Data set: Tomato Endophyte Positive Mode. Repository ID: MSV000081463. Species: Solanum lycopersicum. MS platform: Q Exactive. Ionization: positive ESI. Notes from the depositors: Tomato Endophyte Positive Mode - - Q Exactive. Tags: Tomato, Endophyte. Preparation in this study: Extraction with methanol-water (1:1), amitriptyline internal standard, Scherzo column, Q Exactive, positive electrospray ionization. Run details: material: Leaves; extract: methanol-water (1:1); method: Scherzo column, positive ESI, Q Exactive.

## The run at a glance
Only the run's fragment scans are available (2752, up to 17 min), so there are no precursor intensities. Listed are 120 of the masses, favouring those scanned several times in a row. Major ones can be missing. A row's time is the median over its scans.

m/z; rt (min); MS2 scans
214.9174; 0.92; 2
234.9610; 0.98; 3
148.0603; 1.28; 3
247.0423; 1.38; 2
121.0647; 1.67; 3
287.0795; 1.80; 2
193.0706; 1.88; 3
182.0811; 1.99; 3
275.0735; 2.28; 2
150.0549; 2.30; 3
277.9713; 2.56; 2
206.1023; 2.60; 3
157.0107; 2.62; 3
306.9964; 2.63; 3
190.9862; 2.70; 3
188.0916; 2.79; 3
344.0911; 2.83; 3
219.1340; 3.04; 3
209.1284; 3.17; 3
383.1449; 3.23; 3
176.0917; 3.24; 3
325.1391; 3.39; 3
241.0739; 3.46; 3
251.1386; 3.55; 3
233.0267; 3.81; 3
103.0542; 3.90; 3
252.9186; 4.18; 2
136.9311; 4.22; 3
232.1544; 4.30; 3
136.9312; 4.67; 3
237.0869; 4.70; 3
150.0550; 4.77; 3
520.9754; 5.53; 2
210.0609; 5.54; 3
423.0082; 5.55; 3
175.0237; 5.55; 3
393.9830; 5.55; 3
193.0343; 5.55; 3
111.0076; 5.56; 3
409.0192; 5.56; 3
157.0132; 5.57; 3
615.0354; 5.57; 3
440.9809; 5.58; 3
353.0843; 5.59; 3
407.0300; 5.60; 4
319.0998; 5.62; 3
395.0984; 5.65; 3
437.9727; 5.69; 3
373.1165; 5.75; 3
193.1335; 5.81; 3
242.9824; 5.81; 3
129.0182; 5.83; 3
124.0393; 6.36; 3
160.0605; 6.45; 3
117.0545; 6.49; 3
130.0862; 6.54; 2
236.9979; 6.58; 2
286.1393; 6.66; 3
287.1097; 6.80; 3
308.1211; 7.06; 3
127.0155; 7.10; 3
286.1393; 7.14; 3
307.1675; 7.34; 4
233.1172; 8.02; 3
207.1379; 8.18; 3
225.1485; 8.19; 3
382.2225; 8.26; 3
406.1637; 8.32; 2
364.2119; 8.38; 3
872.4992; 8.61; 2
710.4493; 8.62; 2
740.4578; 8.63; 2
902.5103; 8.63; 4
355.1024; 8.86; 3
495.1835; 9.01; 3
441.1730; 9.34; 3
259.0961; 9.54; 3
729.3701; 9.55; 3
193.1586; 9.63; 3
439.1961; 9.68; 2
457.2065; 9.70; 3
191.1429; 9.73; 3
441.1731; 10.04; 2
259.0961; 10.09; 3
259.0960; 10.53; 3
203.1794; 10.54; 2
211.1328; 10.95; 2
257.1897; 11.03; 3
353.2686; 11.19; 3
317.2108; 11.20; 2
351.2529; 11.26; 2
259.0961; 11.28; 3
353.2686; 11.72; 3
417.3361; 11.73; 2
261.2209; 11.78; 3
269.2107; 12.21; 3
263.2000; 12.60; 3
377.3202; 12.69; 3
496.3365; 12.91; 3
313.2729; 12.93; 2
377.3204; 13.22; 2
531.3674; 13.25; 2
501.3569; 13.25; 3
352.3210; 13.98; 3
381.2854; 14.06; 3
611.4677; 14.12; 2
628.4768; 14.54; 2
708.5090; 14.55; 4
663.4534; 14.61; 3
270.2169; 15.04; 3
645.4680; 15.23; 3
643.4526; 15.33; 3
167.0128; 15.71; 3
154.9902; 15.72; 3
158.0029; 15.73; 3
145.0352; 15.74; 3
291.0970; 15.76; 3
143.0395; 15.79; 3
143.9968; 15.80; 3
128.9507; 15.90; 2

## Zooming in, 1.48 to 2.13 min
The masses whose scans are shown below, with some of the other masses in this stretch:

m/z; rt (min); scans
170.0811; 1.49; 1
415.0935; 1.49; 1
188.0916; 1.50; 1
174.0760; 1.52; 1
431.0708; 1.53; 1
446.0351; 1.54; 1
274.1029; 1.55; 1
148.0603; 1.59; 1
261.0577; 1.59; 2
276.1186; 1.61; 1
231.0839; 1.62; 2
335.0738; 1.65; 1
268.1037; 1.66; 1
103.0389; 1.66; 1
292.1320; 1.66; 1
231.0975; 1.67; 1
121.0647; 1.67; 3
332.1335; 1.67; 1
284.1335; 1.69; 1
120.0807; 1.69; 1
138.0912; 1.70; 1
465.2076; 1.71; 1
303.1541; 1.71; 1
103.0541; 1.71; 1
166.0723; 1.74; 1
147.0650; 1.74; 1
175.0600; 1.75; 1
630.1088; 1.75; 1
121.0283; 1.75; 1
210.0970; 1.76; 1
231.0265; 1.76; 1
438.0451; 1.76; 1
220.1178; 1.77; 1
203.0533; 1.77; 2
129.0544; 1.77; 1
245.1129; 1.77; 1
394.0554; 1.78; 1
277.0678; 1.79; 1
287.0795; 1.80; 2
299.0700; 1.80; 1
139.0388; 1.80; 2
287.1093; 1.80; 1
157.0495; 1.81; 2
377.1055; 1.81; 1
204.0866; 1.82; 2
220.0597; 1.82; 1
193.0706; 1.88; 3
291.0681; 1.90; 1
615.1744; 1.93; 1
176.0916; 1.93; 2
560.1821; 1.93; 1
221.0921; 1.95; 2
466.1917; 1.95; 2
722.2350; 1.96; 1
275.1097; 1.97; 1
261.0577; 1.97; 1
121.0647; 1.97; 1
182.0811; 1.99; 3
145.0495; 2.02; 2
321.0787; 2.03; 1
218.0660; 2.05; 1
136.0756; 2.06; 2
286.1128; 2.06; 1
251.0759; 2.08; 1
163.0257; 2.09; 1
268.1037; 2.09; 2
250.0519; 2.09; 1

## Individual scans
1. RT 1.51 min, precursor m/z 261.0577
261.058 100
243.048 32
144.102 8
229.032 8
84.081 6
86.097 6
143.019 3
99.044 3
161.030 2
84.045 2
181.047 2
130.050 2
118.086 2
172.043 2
Mass differences fit H2O to 243.048, CH4O to 229.032. By mass alone: 99.044 C5H7O2+, 84.045 C4H6NO+. No confident formula. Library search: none.

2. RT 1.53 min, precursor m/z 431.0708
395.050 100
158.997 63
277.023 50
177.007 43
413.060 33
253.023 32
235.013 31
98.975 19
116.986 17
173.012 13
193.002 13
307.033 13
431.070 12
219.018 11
Mass differences fit H2O to 413.060, 2 H2O to 395.050. Ranked ion formulas (unconfirmed): C10H25O14P2+, score 0.51; C15H21NaO11P+, score 0.41. Top candidate: [M+H]+ of C10H24O14P2. If C10H25O14P2+: fragments: 413.060 C10H23O13P2+, 395.050 C10H21O12P2+, 307.033 C7H17O9P2+, 277.023 C6H15O8P2+, 253.023 C4H15O8P2+, 235.013 C4H13O7P2+, 219.018 C4H13O6P2+, 193.002 C2H11O6P2+, 177.007 C2H11O5P2+, 173.012 C3H11O4P2+, 158.997 C2H9O4P2+, 116.986 H7O3P2+. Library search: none.

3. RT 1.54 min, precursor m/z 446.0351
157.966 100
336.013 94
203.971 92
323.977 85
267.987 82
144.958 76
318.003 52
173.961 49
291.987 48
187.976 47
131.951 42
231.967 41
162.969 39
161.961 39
Reads as inorganic or metal-containing ion. (p = 0.80)

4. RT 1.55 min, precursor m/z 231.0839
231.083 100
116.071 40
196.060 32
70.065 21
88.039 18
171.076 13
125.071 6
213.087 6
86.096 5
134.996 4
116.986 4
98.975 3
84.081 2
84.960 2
By mass alone: 171.076 C7H11N2O3+, 125.071 C6H9N2O+, 88.039 C3H6NO2+, 84.081 C5H10N+, 70.065 C4H8N+. No confident formula. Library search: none.

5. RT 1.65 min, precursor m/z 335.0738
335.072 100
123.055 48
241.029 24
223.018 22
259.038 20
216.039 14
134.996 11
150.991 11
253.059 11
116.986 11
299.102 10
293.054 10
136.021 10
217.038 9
By mass alone: 123.055 C6H7N2O+. No confident formula. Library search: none.

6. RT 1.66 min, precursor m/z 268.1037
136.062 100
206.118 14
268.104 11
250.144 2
Likely Adenosine, Nc1ncnc2c1ncn2C1OC(CO)C(O)C1O or a close isomer (C10H13N5O4, [M+H]+). (p = 0.75). Class: Purine nucleosides.
Candidates for C10H13N5O4 [M+H]+, with the chance of each: Adenosine, Nc1ncnc2c1ncn2C1OC(CO)C(O)C1O, p=0.33; something else, p=0.67
Assigned peaks: 136.062 C5H6N5+; 268.104 precursor

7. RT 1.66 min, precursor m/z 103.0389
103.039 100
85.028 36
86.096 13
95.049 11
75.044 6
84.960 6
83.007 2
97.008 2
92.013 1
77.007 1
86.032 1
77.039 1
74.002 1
Mass differences fit H2O to 85.028, CO to 75.044. By mass alone: 85.028 C4H5O2+, 75.044 C3H7O2+. No confident formula. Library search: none.

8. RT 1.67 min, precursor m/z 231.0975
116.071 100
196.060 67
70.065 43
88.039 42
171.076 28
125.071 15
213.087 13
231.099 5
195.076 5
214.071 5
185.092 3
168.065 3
Likely Aspartyl-proline, NC(CC(=O)O)C(=O)N1CCCC1C(=O)O or a close isomer (C9H14N2O5, [M+H]+). (p = 0.71). Class: Carboxylic acids and derivatives.
Assigned peaks: 70.065 C4H8N+; 88.039 C3H6NO2+; 116.071 C5H10NO2+; 125.071 C6H9N2O+; 171.076 C7H11N2O3+ (C2H4O2 lost); 195.076 C9H11N2O3+ (2 H2O lost); 196.060 C9H10NO4+ (H2O + NH3 lost); 213.087 C9H13N2O4+ (H2O lost); 214.071 C9H12NO5+ (NH3 lost); 231.099 precursor

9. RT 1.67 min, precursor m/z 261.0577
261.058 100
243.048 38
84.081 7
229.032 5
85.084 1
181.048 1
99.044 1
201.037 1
Mass differences fit H2O to 243.048, CH4O to 229.032. No confident formula. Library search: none.

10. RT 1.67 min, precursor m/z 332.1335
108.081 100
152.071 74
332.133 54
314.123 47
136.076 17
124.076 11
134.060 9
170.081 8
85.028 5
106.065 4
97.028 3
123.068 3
Tentatively Pyridoxine + O-Hex, Cc1ncc(COC2OC(CO)C(O)C(O)C2O)c(CO)c1O or a related isomer (C14H21NO8, [M+H]+). (p = 0.68). Class: Pyridines and derivatives.
Candidates for C14H21NO8 [M+H]+, with the chance of each: Pyridoxine + O-Hex, Cc1ncc(COC2OC(CO)C(O)C(O)C2O)c(CO)c1O, p=0.24; Cc1ncc(COCC2OC(O)C(O)C(O)C2O)c(CO)c1O, p=0.06; Cc1ncc(COC2(CO)OC(CO)C(O)C2O)c(CO)c1O, p=0.04; something else, p=0.66
Assigned peaks: 85.028 C4H5O2+; 108.081 C7H10N+; 124.076 C7H10NO+; 134.060 C8H8NO+; 136.076 C8H10NO+; 152.071 C8H10NO2+; 170.081 C8H12NO3+; 314.123 C14H20NO7+ (H2O lost); 332.133 precursor

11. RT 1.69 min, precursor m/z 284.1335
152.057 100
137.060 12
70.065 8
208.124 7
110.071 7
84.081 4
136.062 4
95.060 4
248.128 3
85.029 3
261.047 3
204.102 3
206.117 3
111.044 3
By mass alone: 110.071 C5H8N3+, 70.065 C4H8N+. No confident formula. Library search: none.

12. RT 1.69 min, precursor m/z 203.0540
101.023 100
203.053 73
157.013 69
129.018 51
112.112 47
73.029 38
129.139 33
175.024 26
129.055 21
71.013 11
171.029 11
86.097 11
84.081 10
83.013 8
Mass differences fit C2H4 to 175.024, C2H6O to 157.013, C2H2O3 to 129.055, C5H8O4 to 71.013. By mass alone: 171.029 C7H7O5+, 157.013 C6H5O5+, 129.055 C6H9O3+, 101.023 C4H5O3+, 83.013 C4H3O2+, 73.029 C3H5O2+, 71.013 C3H3O2+. No confident formula. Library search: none.

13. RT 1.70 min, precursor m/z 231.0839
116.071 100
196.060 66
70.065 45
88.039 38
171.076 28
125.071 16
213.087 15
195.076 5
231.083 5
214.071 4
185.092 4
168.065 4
By mass alone: 171.076 C7H11N2O3+, 125.071 C6H9N2O+, 88.039 C3H6NO2+, 70.065 C4H8N+. No confident formula. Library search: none.

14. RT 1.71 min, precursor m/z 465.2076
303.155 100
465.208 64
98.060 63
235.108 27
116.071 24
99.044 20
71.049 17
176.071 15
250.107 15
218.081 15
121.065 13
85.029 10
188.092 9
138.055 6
Tentatively COC1=C(NC(CCC(N)=O)COC2OC(CO)C(O)C(O)C2O)CC(O)(CO)CC1=O or a related isomer (C19H32N2O11, [M+H]+). (p = 0.51).
Candidates for C19H32N2O11 [M+H]+, with the chance of each: COC1=C(NC(CCC(N)=O)COC2OC(CO)C(O)C(O)C2O)CC(O)(CO)CC1=O, p=0.18; COC1=C(NC(CCC(N)=O)COC2C(CO)OC(O)C(O)C2O)CC(O)(CO)CC1=O, p=0.13; something else, p=0.69
Assigned peaks: 71.049 C4H7O+; 85.029 C4H5O2+; 98.060 C5H8NO+; 99.044 C5H7O2+; 116.071 C5H10NO2+; 121.065 C8H9O+; 138.055 C7H8NO2+; 176.071 C10H10NO2+; 188.092 C8H14NO4+; 218.081 C12H12NO3+; 235.108 C12H15N2O3+; 250.107 C13H16NO4+; 303.155 C13H23N2O6+; 465.208 precursor

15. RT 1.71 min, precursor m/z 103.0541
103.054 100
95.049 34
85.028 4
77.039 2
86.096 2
Ion formula probably C8H7+. May be an in-source fragment.

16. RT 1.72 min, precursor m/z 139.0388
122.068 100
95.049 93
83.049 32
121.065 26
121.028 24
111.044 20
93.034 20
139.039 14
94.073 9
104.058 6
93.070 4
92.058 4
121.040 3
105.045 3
Composition C7H7O3+; not identified further. May be an in-source fragment. (p = 1.00).
Assigned peaks: 83.049 C5H7O+ (C2O2 lost); 93.034 C6H5O+ (CH2O2 lost); 95.049 C6H7O+ (CO2 lost); 111.044 C6H7O2+ (CO lost); 121.028 C7H5O2+ (H2O lost); 139.039 precursor

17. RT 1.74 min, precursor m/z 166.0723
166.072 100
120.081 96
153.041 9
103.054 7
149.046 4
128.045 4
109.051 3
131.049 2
Ion formula probably C6H8N5O+.

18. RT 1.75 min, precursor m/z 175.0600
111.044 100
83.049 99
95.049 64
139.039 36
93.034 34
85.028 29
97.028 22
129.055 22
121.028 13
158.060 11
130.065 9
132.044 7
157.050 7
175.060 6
C7H11O5+; most likely C7H10O5 as [M+H]+. No structure assigned. (p = 0.97).
Assigned peaks: 83.049 C5H7O+ (C2H4O4 lost); 85.028 C4H5O2+ (C3H6O3 lost); 93.034 C6H5O+; 95.049 C6H7O+ (CH4O4 lost); 97.028 C5H5O2+ (C2H6O3 lost); 111.044 C6H7O2+ (CH2O2 + H2O lost); 121.028 C7H5O2+ (3 H2O lost); 129.055 C6H9O3+ (CH2O2 lost); 139.039 C7H7O3+ (2 H2O lost); 157.050 C7H9O4+ (H2O lost); 175.060 precursor

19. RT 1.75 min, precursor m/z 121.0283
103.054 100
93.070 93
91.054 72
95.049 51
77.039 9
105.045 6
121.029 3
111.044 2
Composition C7H5O2+; not identified further. Some main peaks are unassigned, so the spectrum may be mixed.

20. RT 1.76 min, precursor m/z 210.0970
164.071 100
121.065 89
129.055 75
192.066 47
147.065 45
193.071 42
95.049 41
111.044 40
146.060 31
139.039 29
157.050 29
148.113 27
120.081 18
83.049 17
Composition C7H16NO6+; not identified further. (p = 0.98).
Candidates for C7H12O6 [M+NH4]+, with the chance of each: Quinic acid, O=C(O)C1(O)CC(O)C(O)C(O)C1, p=0.26; something else, p=0.74
Assigned peaks: 83.049 C5H7O+; 95.049 C6H7O+; 111.044 C6H7O2+; 129.055 C6H9O3+; 139.039 C7H7O3+; 147.065 C6H11O4+ (CH5NO2 lost); 157.050 C7H9O4+ (2 H2O + NH3 lost); 193.071 C7H13O6+ (NH3 lost)

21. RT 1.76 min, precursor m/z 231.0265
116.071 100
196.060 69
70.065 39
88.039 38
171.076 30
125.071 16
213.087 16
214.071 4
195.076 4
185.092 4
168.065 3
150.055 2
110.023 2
By mass alone: 88.039 C3H6NO2+, 70.065 C4H8N+. No confident formula. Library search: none.

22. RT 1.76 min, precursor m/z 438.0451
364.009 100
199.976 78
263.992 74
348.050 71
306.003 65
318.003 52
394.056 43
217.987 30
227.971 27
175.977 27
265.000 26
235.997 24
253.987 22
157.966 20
Reads as iron adduct ion (FeC14H22O12+). (p = 0.84)

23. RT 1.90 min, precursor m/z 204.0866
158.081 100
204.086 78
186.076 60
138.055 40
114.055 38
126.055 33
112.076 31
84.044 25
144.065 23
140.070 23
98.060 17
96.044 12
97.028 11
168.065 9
Composition C8H14NO5+; not identified further. (p = 1.00).
Assigned peaks: 84.044 C4H6NO+; 96.044 C5H6NO+; 97.028 C5H5O2+; 98.060 C5H8NO+; 112.076 C6H10NO+ (C2H4O4 lost); 114.055 C5H8NO2+ (C3H6O3 lost); 126.055 C6H8NO2+ (C2H6O3 lost); 138.055 C7H8NO2+; 140.070 C7H10NO2+ (CH2O2 + H2O lost); 144.065 C6H10NO3+ (C2H4O2 lost); 158.081 C7H12NO3+ (CH2O2 lost); 168.065 C8H10NO3+ (2 H2O lost); 186.076 C8H12NO4+ (H2O lost); 204.086 precursor

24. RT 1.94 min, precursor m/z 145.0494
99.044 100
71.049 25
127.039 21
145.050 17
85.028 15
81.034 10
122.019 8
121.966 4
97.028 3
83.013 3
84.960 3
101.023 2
Composition C6H9O4+; not identified further. (p = 1.00).
Assigned peaks: 71.049 C4H7O+ (C2H2O3 lost); 81.034 C5H5O+ (CH2O2 + H2O lost); 85.028 C4H5O2+ (C2H4O2 lost); 99.044 C5H7O2+ (CH2O2 lost); 127.039 C6H7O3+ (H2O lost); 145.050 precursor

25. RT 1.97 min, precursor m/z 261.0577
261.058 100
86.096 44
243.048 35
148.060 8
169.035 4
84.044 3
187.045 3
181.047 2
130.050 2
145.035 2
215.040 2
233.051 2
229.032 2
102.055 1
Mass differences fit H2O to 243.048. By mass alone: 130.050 C5H8NO3+, 84.044 C4H6NO+. No confident formula. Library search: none.

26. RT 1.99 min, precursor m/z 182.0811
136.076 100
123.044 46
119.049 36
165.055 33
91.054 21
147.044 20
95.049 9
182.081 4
[M+H]+ of Tyrosine (C9H11NO3); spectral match. NC(Cc1ccc(O)cc1)C(=O)O.
Assigned peaks: 91.054 C7H7+ (C2H5NO3 lost); 95.049 C6H7O+ (C3H5NO2 lost); 119.049 C8H7O+ (CH5NO2 lost); 123.044 C7H7O2+ (C2H5NO lost); 136.076 C8H10NO+ (CH2O2 lost); 147.044 C9H7O2+ (H2O + NH3 lost); 165.055 C9H9O3+ (NH3 lost); 182.081 precursor

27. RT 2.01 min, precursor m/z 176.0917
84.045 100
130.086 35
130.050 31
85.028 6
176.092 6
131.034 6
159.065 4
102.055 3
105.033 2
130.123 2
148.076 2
[M+H]+ of C7H13NO4, probably Poly(gamma-ethyl L-glutamate), CCOC(=O)CCC(N)C(=O)O. (p = 0.77).
Candidates for C7H13NO4 [M+H]+, with the chance of each: Poly(gamma-ethyl L-glutamate), CCOC(=O)CCC(N)C(=O)O, p=0.77; something else, p=0.23
Assigned peaks: 84.045 C4H6NO+ (C3H8O3 lost); 85.028 C4H5O2+ (C3H9NO2 lost); 130.050 C5H8NO3+ (C2H6O lost); 130.086 C6H12NO2+ (CH2O2 lost); 131.034 C5H7O4+ (C2H7N lost); 159.065 C7H11O4+ (NH3 lost); 176.092 precursor

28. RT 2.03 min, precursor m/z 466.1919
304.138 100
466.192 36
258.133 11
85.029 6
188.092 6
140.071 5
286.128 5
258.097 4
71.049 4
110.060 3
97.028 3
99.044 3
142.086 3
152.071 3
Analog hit: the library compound | OCC(O)C(OC1OC(CO)C(O)C(O)C1O)C(O)C(O)CNc1ccc(O)cc1 | [M+H]+ | delta +30.0106 | +CH2O. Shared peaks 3, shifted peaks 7. So [M+H]+ of C19H31NO12. The scaffold is a hypothesis.
Assigned peaks: 85.029 C4H5O2+; 97.028 C5H5O2+; 99.044 C5H7O2+; 110.060 C6H8NO+; 140.071 C7H10NO2+; 152.071 C8H10NO2+; 286.128 C13H20NO6+; 304.138 C13H22NO7+; 466.192 precursor

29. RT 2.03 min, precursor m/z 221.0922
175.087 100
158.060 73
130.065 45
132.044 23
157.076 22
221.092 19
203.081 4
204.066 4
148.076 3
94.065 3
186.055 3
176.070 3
C11H13N2O3+; most likely C11H12N2O3 as [M+H]+. No structure assigned. (p = 0.97). Class: Indoles and derivatives.
Candidates for C11H12N2O3 [M+H]+, with the chance of each: Oxindolylalanine, NC(CC1C(=O)Nc2ccccc21)C(=O)O, p=0.38; O=C(O)C1CC2c3ccccc3NOC2N1, p=0.04; 2-(3-amino-2-oxo-3,4-dihydro-1H-quinolin-4-yl)acetic acid, NC1C(=O)Nc2ccccc2C1CC(=O)O, p=0.04; O=C(O)C1CC2(O)c3ccccc3NC2N1, p=0.03; something else, p=0.51
Assigned peaks: 130.065 C9H8N+ (C2H5NO3 lost); 132.044 C8H6NO+ (C3H7NO2 lost); 157.076 C10H9N2+ (CH2O2 + H2O lost); 158.060 C10H8NO+ (CH5NO2 lost); 175.087 C10H11N2O+ (CH2O2 lost); 203.081 C11H11N2O2+ (H2O lost); 204.066 C11H10NO3+ (NH3 lost); 221.092 precursor

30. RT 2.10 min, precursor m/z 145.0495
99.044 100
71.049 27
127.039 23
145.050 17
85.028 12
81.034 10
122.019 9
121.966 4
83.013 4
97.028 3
Composition C6H9O4+; not identified further. (p = 1.00).
Assigned peaks: 71.049 C4H7O+ (C2H2O3 lost); 81.034 C5H5O+ (CH2O2 + H2O lost); 83.013 C4H3O2+ (C2H6O2 lost); 85.028 C4H5O2+ (C2H4O2 lost); 99.044 C5H7O2+ (CH2O2 lost); 127.039 C6H7O3+ (H2O lost); 145.050 precursor

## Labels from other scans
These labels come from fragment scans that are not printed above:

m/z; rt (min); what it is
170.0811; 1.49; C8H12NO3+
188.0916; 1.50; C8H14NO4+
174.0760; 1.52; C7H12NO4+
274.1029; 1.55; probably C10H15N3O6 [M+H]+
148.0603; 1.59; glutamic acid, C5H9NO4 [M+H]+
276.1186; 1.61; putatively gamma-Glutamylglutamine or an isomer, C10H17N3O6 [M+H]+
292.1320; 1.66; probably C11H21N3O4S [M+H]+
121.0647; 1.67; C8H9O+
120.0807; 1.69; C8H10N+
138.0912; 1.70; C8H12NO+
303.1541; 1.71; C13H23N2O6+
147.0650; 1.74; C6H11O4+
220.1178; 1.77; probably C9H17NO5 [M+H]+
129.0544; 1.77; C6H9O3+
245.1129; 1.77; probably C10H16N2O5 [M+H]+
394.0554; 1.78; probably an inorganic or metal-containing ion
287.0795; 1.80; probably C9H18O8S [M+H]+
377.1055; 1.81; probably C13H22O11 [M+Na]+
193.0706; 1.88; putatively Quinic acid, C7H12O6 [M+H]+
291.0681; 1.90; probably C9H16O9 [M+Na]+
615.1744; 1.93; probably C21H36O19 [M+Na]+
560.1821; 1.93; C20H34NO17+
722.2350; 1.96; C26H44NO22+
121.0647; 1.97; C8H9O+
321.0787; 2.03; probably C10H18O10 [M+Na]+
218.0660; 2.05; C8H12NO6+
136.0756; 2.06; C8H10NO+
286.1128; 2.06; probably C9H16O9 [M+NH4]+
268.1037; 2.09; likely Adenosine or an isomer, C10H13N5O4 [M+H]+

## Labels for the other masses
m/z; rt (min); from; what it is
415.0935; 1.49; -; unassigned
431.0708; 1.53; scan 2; unassigned
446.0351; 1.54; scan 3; probably an inorganic or metal-containing ion
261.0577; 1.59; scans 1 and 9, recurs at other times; unassigned (perhaps background, or a peak's tail)
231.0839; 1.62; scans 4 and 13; unassigned
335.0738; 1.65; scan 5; unassigned
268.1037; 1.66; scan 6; likely Adenosine or an isomer, C10H13N5O4 [M+H]+
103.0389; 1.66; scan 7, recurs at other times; unassigned (perhaps background, or a peak's tail)
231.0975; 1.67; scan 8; likely Aspartyl-proline or an isomer, C9H14N2O5 [M+H]+
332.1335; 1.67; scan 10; tentatively Pyridoxine + O-Hex or an isomer, C14H21NO8 [M+H]+
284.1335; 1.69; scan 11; unassigned
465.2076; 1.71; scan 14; tentatively COC1=C(NC(CCC(N)=O)COC2OC(CO)C(O)C(O)C2O)CC(O)(CO)CC1=O or an isomer, C19H32N2O11 [M+H]+
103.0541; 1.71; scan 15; tentatively C8H7+
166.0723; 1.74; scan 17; tentatively C6H8N5O+
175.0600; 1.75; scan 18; probably C7H10O5 [M+H]+
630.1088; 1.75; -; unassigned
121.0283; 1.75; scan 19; probably C7H5O2+ (the spectrum may be mixed)
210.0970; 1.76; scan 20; C7H16NO6+
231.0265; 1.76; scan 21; unassigned
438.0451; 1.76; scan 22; probably an iron adduct ion
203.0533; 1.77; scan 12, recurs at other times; unassigned (perhaps background, or a peak's tail)
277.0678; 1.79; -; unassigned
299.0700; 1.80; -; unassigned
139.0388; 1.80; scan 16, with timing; probably [M+H-2H2O]+ of the molecule that gives 175.0600 (C7H10O5)
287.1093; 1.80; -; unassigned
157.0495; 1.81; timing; probably [M+H-2H2O]+ of the molecule that gives 193.0706 (putatively Quinic acid)
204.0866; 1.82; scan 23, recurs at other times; C8H14NO5+ (perhaps background, or a peak's tail)
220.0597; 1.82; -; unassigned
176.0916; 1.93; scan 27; likely Poly(gamma-ethyl L-glutamate), C7H13NO4 [M+H]+
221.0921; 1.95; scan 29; probably C11H12N2O3 [M+H]+
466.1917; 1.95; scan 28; probably C19H31NO12 [M+H]+
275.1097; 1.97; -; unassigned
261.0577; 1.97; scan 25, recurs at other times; unassigned (perhaps background, or a peak's tail)
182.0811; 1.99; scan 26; putatively Tyrosine, C9H11NO3 [M+H]+
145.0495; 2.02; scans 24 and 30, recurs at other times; C6H9O4+ (perhaps background, or a peak's tail)
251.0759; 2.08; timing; probably [M+H-H2O]+ of the molecule that gives 286.1128 (C9H16O9)
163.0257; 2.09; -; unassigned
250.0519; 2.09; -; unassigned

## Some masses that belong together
- At 1.75 min, 2 masses probably come from one molecule, C7H10O5: 175.0600 [M+H]+ and 139.0388 [M+H-2H2O]+.
- At 1.88 min, 2 masses probably come from one molecule, putatively Quinic acid (C7H12O6): 193.0706 [M+H]+ and 157.0495 [M+H-2H2O]+.
- At 2.06 min, 2 masses probably come from one molecule, C9H16O9: 286.1128 [M+NH4]+ and 251.0759 [M+H-H2O]+.